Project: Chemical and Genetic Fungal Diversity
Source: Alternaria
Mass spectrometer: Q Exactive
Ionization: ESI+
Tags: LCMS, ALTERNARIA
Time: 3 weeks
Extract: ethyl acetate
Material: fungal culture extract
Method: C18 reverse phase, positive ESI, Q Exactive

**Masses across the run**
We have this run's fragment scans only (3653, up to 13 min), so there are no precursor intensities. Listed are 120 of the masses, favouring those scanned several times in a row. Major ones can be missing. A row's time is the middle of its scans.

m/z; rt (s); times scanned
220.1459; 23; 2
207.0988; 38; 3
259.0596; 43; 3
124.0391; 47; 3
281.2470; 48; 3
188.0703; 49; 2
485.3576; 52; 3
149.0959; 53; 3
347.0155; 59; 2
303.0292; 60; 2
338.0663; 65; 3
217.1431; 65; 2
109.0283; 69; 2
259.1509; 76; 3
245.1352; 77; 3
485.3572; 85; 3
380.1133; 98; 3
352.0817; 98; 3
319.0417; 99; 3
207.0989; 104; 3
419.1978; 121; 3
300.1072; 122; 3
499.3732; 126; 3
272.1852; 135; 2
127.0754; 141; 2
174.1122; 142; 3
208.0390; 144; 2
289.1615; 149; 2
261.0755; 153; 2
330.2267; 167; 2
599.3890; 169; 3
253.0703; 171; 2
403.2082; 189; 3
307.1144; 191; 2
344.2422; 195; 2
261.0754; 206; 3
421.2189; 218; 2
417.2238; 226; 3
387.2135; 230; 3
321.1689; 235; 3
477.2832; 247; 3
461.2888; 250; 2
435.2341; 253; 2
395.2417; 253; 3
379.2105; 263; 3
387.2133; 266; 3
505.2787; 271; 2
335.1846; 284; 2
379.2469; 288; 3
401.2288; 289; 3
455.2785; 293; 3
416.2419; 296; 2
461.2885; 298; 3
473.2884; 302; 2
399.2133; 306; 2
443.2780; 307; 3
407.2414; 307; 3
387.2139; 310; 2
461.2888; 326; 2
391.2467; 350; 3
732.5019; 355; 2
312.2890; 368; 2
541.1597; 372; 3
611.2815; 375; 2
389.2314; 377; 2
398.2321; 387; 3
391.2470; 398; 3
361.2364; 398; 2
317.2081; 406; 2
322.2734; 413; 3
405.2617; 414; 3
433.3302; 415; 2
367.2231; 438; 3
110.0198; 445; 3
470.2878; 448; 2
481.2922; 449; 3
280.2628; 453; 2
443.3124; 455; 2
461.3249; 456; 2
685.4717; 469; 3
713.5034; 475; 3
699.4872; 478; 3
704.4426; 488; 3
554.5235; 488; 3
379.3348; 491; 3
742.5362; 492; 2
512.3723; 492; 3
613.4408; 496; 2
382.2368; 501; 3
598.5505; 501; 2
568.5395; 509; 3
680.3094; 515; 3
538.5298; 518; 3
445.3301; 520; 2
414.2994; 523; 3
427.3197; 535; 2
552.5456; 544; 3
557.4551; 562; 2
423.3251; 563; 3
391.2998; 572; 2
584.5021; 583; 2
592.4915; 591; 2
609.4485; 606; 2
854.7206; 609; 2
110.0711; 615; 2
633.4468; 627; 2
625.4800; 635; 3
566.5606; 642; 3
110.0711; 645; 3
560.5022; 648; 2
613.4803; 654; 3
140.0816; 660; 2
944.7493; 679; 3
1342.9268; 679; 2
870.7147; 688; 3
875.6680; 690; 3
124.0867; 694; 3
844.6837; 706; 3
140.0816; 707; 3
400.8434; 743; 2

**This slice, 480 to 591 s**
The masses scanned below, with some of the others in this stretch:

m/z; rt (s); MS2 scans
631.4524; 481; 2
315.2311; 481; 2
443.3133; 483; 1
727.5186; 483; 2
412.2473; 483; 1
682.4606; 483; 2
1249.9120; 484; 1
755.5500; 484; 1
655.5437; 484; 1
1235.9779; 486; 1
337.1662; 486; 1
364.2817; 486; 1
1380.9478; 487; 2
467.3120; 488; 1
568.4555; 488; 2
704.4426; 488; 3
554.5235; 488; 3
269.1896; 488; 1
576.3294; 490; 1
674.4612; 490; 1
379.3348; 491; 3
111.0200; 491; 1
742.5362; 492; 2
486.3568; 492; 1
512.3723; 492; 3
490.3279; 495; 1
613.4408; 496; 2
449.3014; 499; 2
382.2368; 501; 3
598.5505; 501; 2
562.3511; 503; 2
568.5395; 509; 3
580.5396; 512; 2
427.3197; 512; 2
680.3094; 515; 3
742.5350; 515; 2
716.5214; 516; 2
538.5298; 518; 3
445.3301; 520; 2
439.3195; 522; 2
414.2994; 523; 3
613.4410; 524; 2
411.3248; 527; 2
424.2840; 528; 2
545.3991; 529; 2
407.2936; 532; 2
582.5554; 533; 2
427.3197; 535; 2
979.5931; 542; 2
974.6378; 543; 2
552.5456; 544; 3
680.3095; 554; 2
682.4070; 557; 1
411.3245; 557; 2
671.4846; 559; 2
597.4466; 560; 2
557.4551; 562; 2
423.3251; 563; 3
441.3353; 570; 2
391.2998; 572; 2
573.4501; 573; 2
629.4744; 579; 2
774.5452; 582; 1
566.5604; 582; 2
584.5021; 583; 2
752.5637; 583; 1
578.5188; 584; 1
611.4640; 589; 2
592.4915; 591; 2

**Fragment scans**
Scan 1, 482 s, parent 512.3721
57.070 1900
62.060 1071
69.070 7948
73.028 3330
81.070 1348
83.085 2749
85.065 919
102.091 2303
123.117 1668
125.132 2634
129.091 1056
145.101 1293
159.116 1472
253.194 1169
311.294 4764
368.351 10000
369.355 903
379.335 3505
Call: Tentative composition C32H50NO4+. Confidence 0.60.
Peak assignments:
  57.070 = C4H9+
  62.060 = C2H8NO+
  69.070 = C5H9+
  73.028 = C3H5O2+
  81.070 = C6H9+
  83.085 = C6H11+
  85.065 = C5H9O+
  102.091 = C5H12NO+
  123.117 = C9H15+
  125.132 = C9H17+
  129.091 = C7H13O2+
  145.101 = C11H13+
  159.116 = C12H15+
  253.194 = C19H25+
  311.294 = C20H39O2+
  379.335 = C28H43+ loss of C4H7NO4

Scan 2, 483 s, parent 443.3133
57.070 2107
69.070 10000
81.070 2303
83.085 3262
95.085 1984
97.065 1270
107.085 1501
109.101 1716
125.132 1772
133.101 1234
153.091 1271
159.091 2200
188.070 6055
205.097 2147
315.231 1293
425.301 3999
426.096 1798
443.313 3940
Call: Likely formula C28H42O4 ([M+H]+, ion C28H43O4+). This scan alone may not settle the call. Confidence 0.70.
Peak assignments:
  57.070 = C4H9+
  69.070 = C5H9+
  81.070 = C6H9+
  83.085 = C6H11+
  95.085 = C7H11+
  97.065 = C6H9O+
  107.085 = C8H11+
  109.101 = C8H13+
  125.132 = C9H17+
  133.101 = C10H13+
  153.091 = C9H13O2+
  315.231 = C21H31O2+ loss of C7H12O2
  443.313 = precursor

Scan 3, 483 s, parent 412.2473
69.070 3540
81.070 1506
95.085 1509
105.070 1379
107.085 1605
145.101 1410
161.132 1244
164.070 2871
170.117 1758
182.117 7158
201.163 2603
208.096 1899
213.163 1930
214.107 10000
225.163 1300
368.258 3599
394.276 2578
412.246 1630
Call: Tentative composition C25H34NO4+. Confidence 0.86.
Peak assignments:
  69.070 = C5H9+
  81.070 = C6H9+
  95.085 = C7H11+
  105.070 = C8H9+
  107.085 = C8H11+
  145.101 = C11H13+
  161.132 = C12H17+
  164.070 = C9H10NO2+
  170.117 = C9H16NO2+
  182.117 = C10H16NO2+
  201.163 = C15H21+
  208.096 = C11H14NO3+
  213.163 = C16H21+ loss of C9H13NO4
  214.107 = C10H16NO4+ loss of C15H18
  225.163 = C17H21+ loss of C8H13NO4
  368.258 = C24H34NO2+ loss of CO2
  412.246 = precursor

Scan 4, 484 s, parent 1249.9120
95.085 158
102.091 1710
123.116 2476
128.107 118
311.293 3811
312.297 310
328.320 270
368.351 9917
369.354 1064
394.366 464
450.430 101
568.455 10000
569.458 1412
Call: Fragments with one fitting formula: 123.116 C9H15+, 102.091 C5H12NO+.

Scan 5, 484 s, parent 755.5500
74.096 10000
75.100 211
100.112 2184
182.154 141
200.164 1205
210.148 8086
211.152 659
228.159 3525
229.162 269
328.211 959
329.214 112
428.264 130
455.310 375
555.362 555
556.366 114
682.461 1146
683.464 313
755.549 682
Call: Fragments with one fitting formula: 100.112 C6H14N+, 74.096 C4H12N+. Candidate ion formulas, none certain: C40H75N4O9+, score 0.16.

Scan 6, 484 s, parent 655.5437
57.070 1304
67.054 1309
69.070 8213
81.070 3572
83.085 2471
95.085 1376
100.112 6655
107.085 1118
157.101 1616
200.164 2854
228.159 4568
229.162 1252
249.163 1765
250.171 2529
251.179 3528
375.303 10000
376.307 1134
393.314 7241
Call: Fragments with one fitting formula: 157.101 C12H13+, 107.085 C8H11+, 100.112 C6H14N+, 95.085 C7H11+, 83.085 C6H11+, 81.070 C6H9+, 69.070 C5H9+, 67.054 C5H7+, 57.070 C4H9+. Candidate ion formulas, none certain: C38H75N2O4S+, score 0.45.

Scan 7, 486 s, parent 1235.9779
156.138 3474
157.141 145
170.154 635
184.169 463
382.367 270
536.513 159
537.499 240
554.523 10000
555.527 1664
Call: Fragments with one fitting formula: 170.154 C10H20NO+, 156.138 C9H18NO+.

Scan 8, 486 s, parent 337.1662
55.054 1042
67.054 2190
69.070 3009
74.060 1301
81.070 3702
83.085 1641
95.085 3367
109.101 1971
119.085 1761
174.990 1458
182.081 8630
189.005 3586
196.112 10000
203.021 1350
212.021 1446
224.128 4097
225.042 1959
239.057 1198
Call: Likely calcium adduct ion: CaC15H27N3O3+. Confidence 0.52.

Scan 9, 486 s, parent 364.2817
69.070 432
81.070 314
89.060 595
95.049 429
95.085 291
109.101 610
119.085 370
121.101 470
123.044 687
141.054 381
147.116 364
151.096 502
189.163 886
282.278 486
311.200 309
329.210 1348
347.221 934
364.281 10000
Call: Likely formula C20H39NO3 ([M+Na]+, ion C20H39NNaO3+). This scan alone may not settle the call. Confidence 0.72.
Peak assignments:
  69.070 = C5H9+
  81.070 = C6H9+
  95.049 = C6H7O+
  95.085 = C7H11+
  109.101 = C8H13+
  119.085 = C9H11+
  123.044 = C7H7O2+
  141.054 = C7H9O3+
  147.116 = C11H15+
  189.163 = C14H21+
  282.278 = C18H36NO+ loss of C2H3NaO2
  364.281 = precursor

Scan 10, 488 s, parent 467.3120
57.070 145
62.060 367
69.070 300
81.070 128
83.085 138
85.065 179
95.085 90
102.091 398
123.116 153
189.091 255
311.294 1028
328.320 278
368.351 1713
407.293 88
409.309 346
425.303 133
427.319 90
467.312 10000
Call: Ion formula C28H44NaO4+; adduct and structure open. Another ion of the same compound would help confirm this.

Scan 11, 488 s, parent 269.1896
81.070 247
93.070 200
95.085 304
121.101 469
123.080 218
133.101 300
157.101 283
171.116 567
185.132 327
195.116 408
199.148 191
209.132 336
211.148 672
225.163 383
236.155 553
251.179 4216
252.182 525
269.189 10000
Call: Ion formula C19H25O+; adduct and structure open. Confidence 1.00. Likely class: Steroids and steroid derivatives.
Peak assignments:
  81.070 = C6H9+ loss of C13H16O
  93.070 = C7H9+ loss of C12H16O
  95.085 = C7H11+ loss of C12H14O
  123.080 = C8H11O+ loss of C11H14
  133.101 = C10H13+ loss of C9H12O
  157.101 = C12H13+ loss of C7H12O
  171.116 = C13H15+ loss of C6H10O
  185.132 = C14H17+ loss of C5H8O
  195.116 = C15H15+ loss of C4H10O
  199.148 = C15H19+ loss of C4H6O
  209.132 = C16H17+ loss of C3H8O
  211.148 = C16H19+ loss of C3H6O
  225.163 = C17H21+ loss of C2H4O
  236.155 = C18H20+•
  251.179 = C19H23+ loss of H2O
  269.189 = precursor

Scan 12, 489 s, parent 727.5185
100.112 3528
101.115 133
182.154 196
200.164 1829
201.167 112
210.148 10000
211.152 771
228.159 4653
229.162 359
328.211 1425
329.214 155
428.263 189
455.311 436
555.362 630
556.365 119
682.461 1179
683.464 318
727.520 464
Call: Tentative composition C38H71N4O9+. Confidence 0.59.
Peak assignments:
  100.112 = C6H14N+
  200.164 = C11H22NO2+
  210.148 = C12H20NO2+
  228.159 = C12H22NO3+
  328.211 = C17H30NO5+
  455.311 = C24H43N2O6+
  555.362 = C29H51N2O8+ loss of C9H20N2O
  682.461 = C36H64N3O9+ loss of C2H7N
  727.520 = precursor

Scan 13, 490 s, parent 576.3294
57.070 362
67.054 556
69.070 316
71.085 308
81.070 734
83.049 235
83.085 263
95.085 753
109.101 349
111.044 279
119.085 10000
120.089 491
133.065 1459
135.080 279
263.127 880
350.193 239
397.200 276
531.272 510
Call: Fragments with one fitting formula: 119.085 C9H11+, 95.085 C7H11+, 81.070 C6H9+, 67.054 C5H7+. Candidate ion formulas, none certain: C28H51NO9P+, score 0.24; C35H46NO6+, score 0.14.

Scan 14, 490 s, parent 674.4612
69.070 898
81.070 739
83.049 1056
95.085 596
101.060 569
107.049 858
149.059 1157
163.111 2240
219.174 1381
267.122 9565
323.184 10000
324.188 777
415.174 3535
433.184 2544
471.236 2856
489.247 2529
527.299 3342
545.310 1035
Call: [M+NH4]+ of C39H60O8, probably CC(C)(C)c1cc(CCC(=O)OCC(CO)(CO)COC(=O)CCc2cc(C(C)(C)C)c(O)c(C(C)(C)C)c2)cc(C(C)(C)C)c1O. Confidence 0.76. Likely class: Benzene and substituted derivatives.
Possible structures for C39H60O8 [M+NH4]+ (probability):
  76% CC(C)(C)c1cc(CCC(=O)OCC(CO)(CO)COC(=O)CCc2cc(C(C)(C)C)c(O)c(C(C)(C)C)c2)cc(C(C)(C)C)c1O
  24% something else
Peak assignments:
  69.070 = C5H9+
  81.070 = C6H9+
  83.049 = C5H7O+
  95.085 = C7H11+
  101.060 = C5H9O2+
  107.049 = C7H7O+ hydroxybenzyl
  149.059 = C9H9O2+
  163.111 = C11H15O+
  219.174 = C15H23O+
  267.122 = C14H19O5+
  323.184 = C18H27O5+
  433.184 = C23H29O8+
  489.247 = C27H37O8+ loss of C12H27N
  545.310 = C31H45O8+ loss of C8H19N

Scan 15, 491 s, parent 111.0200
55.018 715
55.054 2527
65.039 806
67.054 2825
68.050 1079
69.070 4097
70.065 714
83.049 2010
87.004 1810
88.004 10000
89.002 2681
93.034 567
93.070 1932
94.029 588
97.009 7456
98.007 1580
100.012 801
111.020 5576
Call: Fragments with one fitting formula: 55.018 C3H3O+.

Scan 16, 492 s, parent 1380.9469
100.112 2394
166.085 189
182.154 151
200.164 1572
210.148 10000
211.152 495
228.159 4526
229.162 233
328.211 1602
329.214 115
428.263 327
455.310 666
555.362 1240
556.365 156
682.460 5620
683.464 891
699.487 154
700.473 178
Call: Tentatively Enniatin A, CCC(C)C1C(=O)OC(C(C)C)C(=O)N(C)C(C(C)CC)C(=O)OC(C(C)C)C(=O)N(C)C(C(C)CC)C(=O)OC(C(C)C)C(=O)N1C or a related isomer (C36H63N3O9, [2M+NH4]+). Confidence 0.51. Likely class: Peptidomimetics. Another ion of the same compound would help confirm this.
Peak assignments:
  100.112 = C6H14N+
  200.164 = C11H22NO2+
  210.148 = C12H20NO2+
  228.159 = C12H22NO3+
  328.211 = C17H30NO5+
  455.310 = C24H43N2O6+

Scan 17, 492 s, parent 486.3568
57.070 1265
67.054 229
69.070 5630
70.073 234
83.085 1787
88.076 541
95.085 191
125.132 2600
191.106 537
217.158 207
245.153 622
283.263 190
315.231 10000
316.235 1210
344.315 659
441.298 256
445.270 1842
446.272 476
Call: Tentative composition C30H48NO4+. Confidence 0.81.
Peak assignments:
  57.070 = C4H9+
  69.070 = C5H9+
  83.085 = C6H11+
  125.132 = C9H17+
  191.106 = C12H15O2+
  245.153 = C16H21O2+
  315.231 = C21H31O2+ loss of C9H17NO2
  344.315 = C20H42NO3+ loss of C10H6O

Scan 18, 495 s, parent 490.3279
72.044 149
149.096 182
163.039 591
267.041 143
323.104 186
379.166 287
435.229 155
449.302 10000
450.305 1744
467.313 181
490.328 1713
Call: Tentative composition C30H45NNaO3+. Another ion of the same compound would help confirm this. Confidence 0.77.
Peak assignments:
  163.039 = C9H7O3+
  449.302 = C28H42NaO3+ loss of C2H3N
  490.328 = precursor

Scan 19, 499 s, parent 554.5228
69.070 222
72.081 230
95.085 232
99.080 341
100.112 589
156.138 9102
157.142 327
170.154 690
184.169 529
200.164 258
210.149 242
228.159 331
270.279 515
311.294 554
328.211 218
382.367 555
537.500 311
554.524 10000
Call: Candidate ion formulas, none certain: C33H68N3O3+, score 0.86. If right, neutral C33H67N3O3, [M+H]+. Under C33H68N3O3+: assigned product ions: 382.367 C24H48NO2+, 311.294 C20H39O2+, 270.279 C17H36NO+, 184.169 C11H22NO+, 170.154 C10H20NO+, 156.138 C9H18NO+, 100.112 C6H14N+.

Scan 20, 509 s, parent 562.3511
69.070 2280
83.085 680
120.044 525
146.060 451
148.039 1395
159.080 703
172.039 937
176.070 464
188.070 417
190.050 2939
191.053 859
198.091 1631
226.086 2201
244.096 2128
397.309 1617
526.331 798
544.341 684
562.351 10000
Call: The ion is best explained as C35H48NO5+.
Peak assignments:
  69.070 = C5H9+
  83.085 = C6H11+
  120.044 = C7H6NO+
  146.060 = C9H8NO+
  148.039 = C8H6NO2+
  159.080 = C11H11O+
  172.039 = C10H6NO2+
  176.070 = C10H10NO2+
  188.070 = C11H10NO2+
  190.050 = C10H8NO3+
  198.091 = C13H12NO+
  226.086 = C14H12NO2+
  244.096 = C14H14NO3+
  397.309 = C27H41O2+ loss of C8H7NO3
  526.331 = C35H44NO3+ loss of 2 H2O
  544.341 = C35H46NO4+ loss of H2O
  562.351 = precursor

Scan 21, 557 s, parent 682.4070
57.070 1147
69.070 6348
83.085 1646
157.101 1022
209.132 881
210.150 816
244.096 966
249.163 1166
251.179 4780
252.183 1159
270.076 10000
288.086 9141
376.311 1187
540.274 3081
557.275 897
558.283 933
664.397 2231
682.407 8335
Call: Neutral losses: H2O to 664.397. Fragments with one fitting formula: 157.101 C12H13+, 83.085 C6H11+, 69.070 C5H9+, 57.070 C4H9+. Candidate ion formulas, none certain: C43H56NO6+, score 0.25.

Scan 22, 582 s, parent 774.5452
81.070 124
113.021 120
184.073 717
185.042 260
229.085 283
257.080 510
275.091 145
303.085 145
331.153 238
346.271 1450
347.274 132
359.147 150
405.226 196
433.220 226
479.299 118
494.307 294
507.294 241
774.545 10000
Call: Fragments with one fitting formula: 81.070 C6H9+.

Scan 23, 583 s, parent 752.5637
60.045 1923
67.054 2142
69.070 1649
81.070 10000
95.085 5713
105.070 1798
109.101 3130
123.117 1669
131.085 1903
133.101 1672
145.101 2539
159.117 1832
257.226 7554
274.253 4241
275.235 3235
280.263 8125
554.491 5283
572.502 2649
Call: Probably HexCer 37:4;O3, C43H77NO9, as [M+H]+. Confidence 0.73.
Peak assignments:
  60.045 = C2H6NO+
  67.054 = C5H7+
  69.070 = C5H9+
  81.070 = C6H9+
  95.085 = C7H11+
  105.070 = C8H9+
  109.101 = C8H13+
  123.117 = C9H15+
  131.085 = C10H11+
  133.101 = C10H13+
  145.101 = C11H13+
  159.117 = C12H15+
  257.226 = C19H29+
  274.253 = C19H32N+
  280.263 = C18H34NO+
  554.491 = C37H64NO2+ loss of C6H14O7
  572.502 = C37H66NO3+ loss of C6H12O6

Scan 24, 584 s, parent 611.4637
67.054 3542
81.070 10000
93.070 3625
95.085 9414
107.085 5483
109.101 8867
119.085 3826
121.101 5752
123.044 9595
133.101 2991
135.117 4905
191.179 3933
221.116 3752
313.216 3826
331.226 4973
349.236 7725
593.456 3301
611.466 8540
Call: Tentative composition C39H63O5+. Another ion of the same compound would help confirm this. Confidence 0.85.
Peak assignments:
  67.054 = C5H7+
  81.070 = C6H9+
  93.070 = C7H9+
  95.085 = C7H11+
  107.085 = C8H11+
  109.101 = C8H13+
  119.085 = C9H11+
  123.044 = C7H7O2+
  133.101 = C10H13+
  135.117 = C10H15+
  191.179 = C14H23+
  221.116 = C13H17O3+
  313.216 = C21H29O2+
  331.226 = C21H31O3+
  349.236 = C21H33O4+
  593.456 = C39H61O4+ loss of H2O
  611.466 = precursor

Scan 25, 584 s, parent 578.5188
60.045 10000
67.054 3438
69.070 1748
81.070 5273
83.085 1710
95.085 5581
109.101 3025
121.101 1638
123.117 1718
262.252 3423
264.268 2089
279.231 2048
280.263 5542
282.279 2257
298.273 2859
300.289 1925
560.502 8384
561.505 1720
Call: Fragments with one fitting formula: 123.117 C9H15+, 109.101 C8H13+, 95.085 C7H11+, 83.085 C6H11+, 81.070 C6H9+, 69.070 C5H9+, 67.054 C5H7+, 60.045 C2H6NO+.

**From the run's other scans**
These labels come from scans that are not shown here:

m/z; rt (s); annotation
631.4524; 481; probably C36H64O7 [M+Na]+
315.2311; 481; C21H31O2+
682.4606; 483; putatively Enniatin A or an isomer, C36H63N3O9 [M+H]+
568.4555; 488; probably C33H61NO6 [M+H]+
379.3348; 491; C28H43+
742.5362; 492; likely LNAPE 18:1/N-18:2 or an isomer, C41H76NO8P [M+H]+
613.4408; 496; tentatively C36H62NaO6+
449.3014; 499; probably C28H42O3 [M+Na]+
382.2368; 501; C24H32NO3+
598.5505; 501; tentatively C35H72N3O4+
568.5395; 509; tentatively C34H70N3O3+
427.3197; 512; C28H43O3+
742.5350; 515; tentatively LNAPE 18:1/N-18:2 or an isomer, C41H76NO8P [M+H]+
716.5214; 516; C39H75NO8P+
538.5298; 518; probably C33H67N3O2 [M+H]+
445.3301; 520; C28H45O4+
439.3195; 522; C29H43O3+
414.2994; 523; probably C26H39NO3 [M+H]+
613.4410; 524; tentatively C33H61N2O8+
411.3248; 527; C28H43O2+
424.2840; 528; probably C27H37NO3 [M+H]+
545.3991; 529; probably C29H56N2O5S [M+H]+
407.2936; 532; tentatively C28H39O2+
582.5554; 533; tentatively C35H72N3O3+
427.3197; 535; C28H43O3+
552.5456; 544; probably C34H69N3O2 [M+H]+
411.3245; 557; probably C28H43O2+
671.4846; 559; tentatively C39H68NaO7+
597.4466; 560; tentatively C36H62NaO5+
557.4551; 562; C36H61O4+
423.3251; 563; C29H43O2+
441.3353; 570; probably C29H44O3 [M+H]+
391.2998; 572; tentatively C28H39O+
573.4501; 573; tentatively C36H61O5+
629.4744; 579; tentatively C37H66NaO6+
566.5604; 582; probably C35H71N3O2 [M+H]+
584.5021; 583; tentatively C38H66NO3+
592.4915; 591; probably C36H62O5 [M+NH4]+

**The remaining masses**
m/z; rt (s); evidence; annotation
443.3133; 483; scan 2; probably C28H42O4 [M+H]+
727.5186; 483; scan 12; tentatively C38H71N4O9+
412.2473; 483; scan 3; tentatively C25H34NO4+
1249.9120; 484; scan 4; unknown
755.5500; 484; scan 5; unknown
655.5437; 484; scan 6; unknown
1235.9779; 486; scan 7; unknown
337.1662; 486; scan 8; probably a calcium adduct ion
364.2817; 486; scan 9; probably C20H39NO3 [M+Na]+
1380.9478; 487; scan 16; tentatively Enniatin A or an isomer, C36H63N3O9 [2M+NH4]+
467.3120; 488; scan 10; probably C28H44NaO4+
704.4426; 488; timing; probably [M+Na]+ of the molecule that gives 682.4606 (putatively Enniatin A or an isomer)
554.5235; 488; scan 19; unknown
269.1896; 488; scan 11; C19H25O+
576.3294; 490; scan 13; unknown
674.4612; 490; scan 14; likely CC(C)(C)c1cc(CCC(=O)OCC(CO)(CO)COC(=O)CCc2cc(C(C)(C)C)c(O)c(C(C)(C)C)c2)cc(C(C)(C)C)c1O, C39H60O8 [M+NH4]+, usually a lab contaminant
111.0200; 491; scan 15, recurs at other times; unknown (perhaps background, or a peak's tail)
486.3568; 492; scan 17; tentatively C30H48NO4+
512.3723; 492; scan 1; tentatively C32H50NO4+
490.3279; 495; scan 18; tentatively C30H45NNaO3+
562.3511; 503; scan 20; C35H48NO5+
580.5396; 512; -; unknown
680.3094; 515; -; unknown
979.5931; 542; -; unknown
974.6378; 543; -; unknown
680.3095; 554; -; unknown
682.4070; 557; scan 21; unknown
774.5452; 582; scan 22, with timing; probably [M+Na]+ of the molecule that gives 752.5637 (likely HexCer 37:4;O3)
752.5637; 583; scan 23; likely HexCer 37:4;O3, C43H77NO9 [M+H]+
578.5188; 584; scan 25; unknown
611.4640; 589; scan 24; tentatively C39H63O5+

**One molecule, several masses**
- At 483 s, 2 masses probably come from one molecule, putatively Enniatin A or an isomer (C36H63N3O9): 682.4606 [M+H]+ and 704.4426 [M+Na]+.
- At 583 s, 2 masses probably come from one molecule, likely HexCer 37:4;O3 (C43H77NO9): 752.5637 [M+H]+ and 774.5452 [M+Na]+.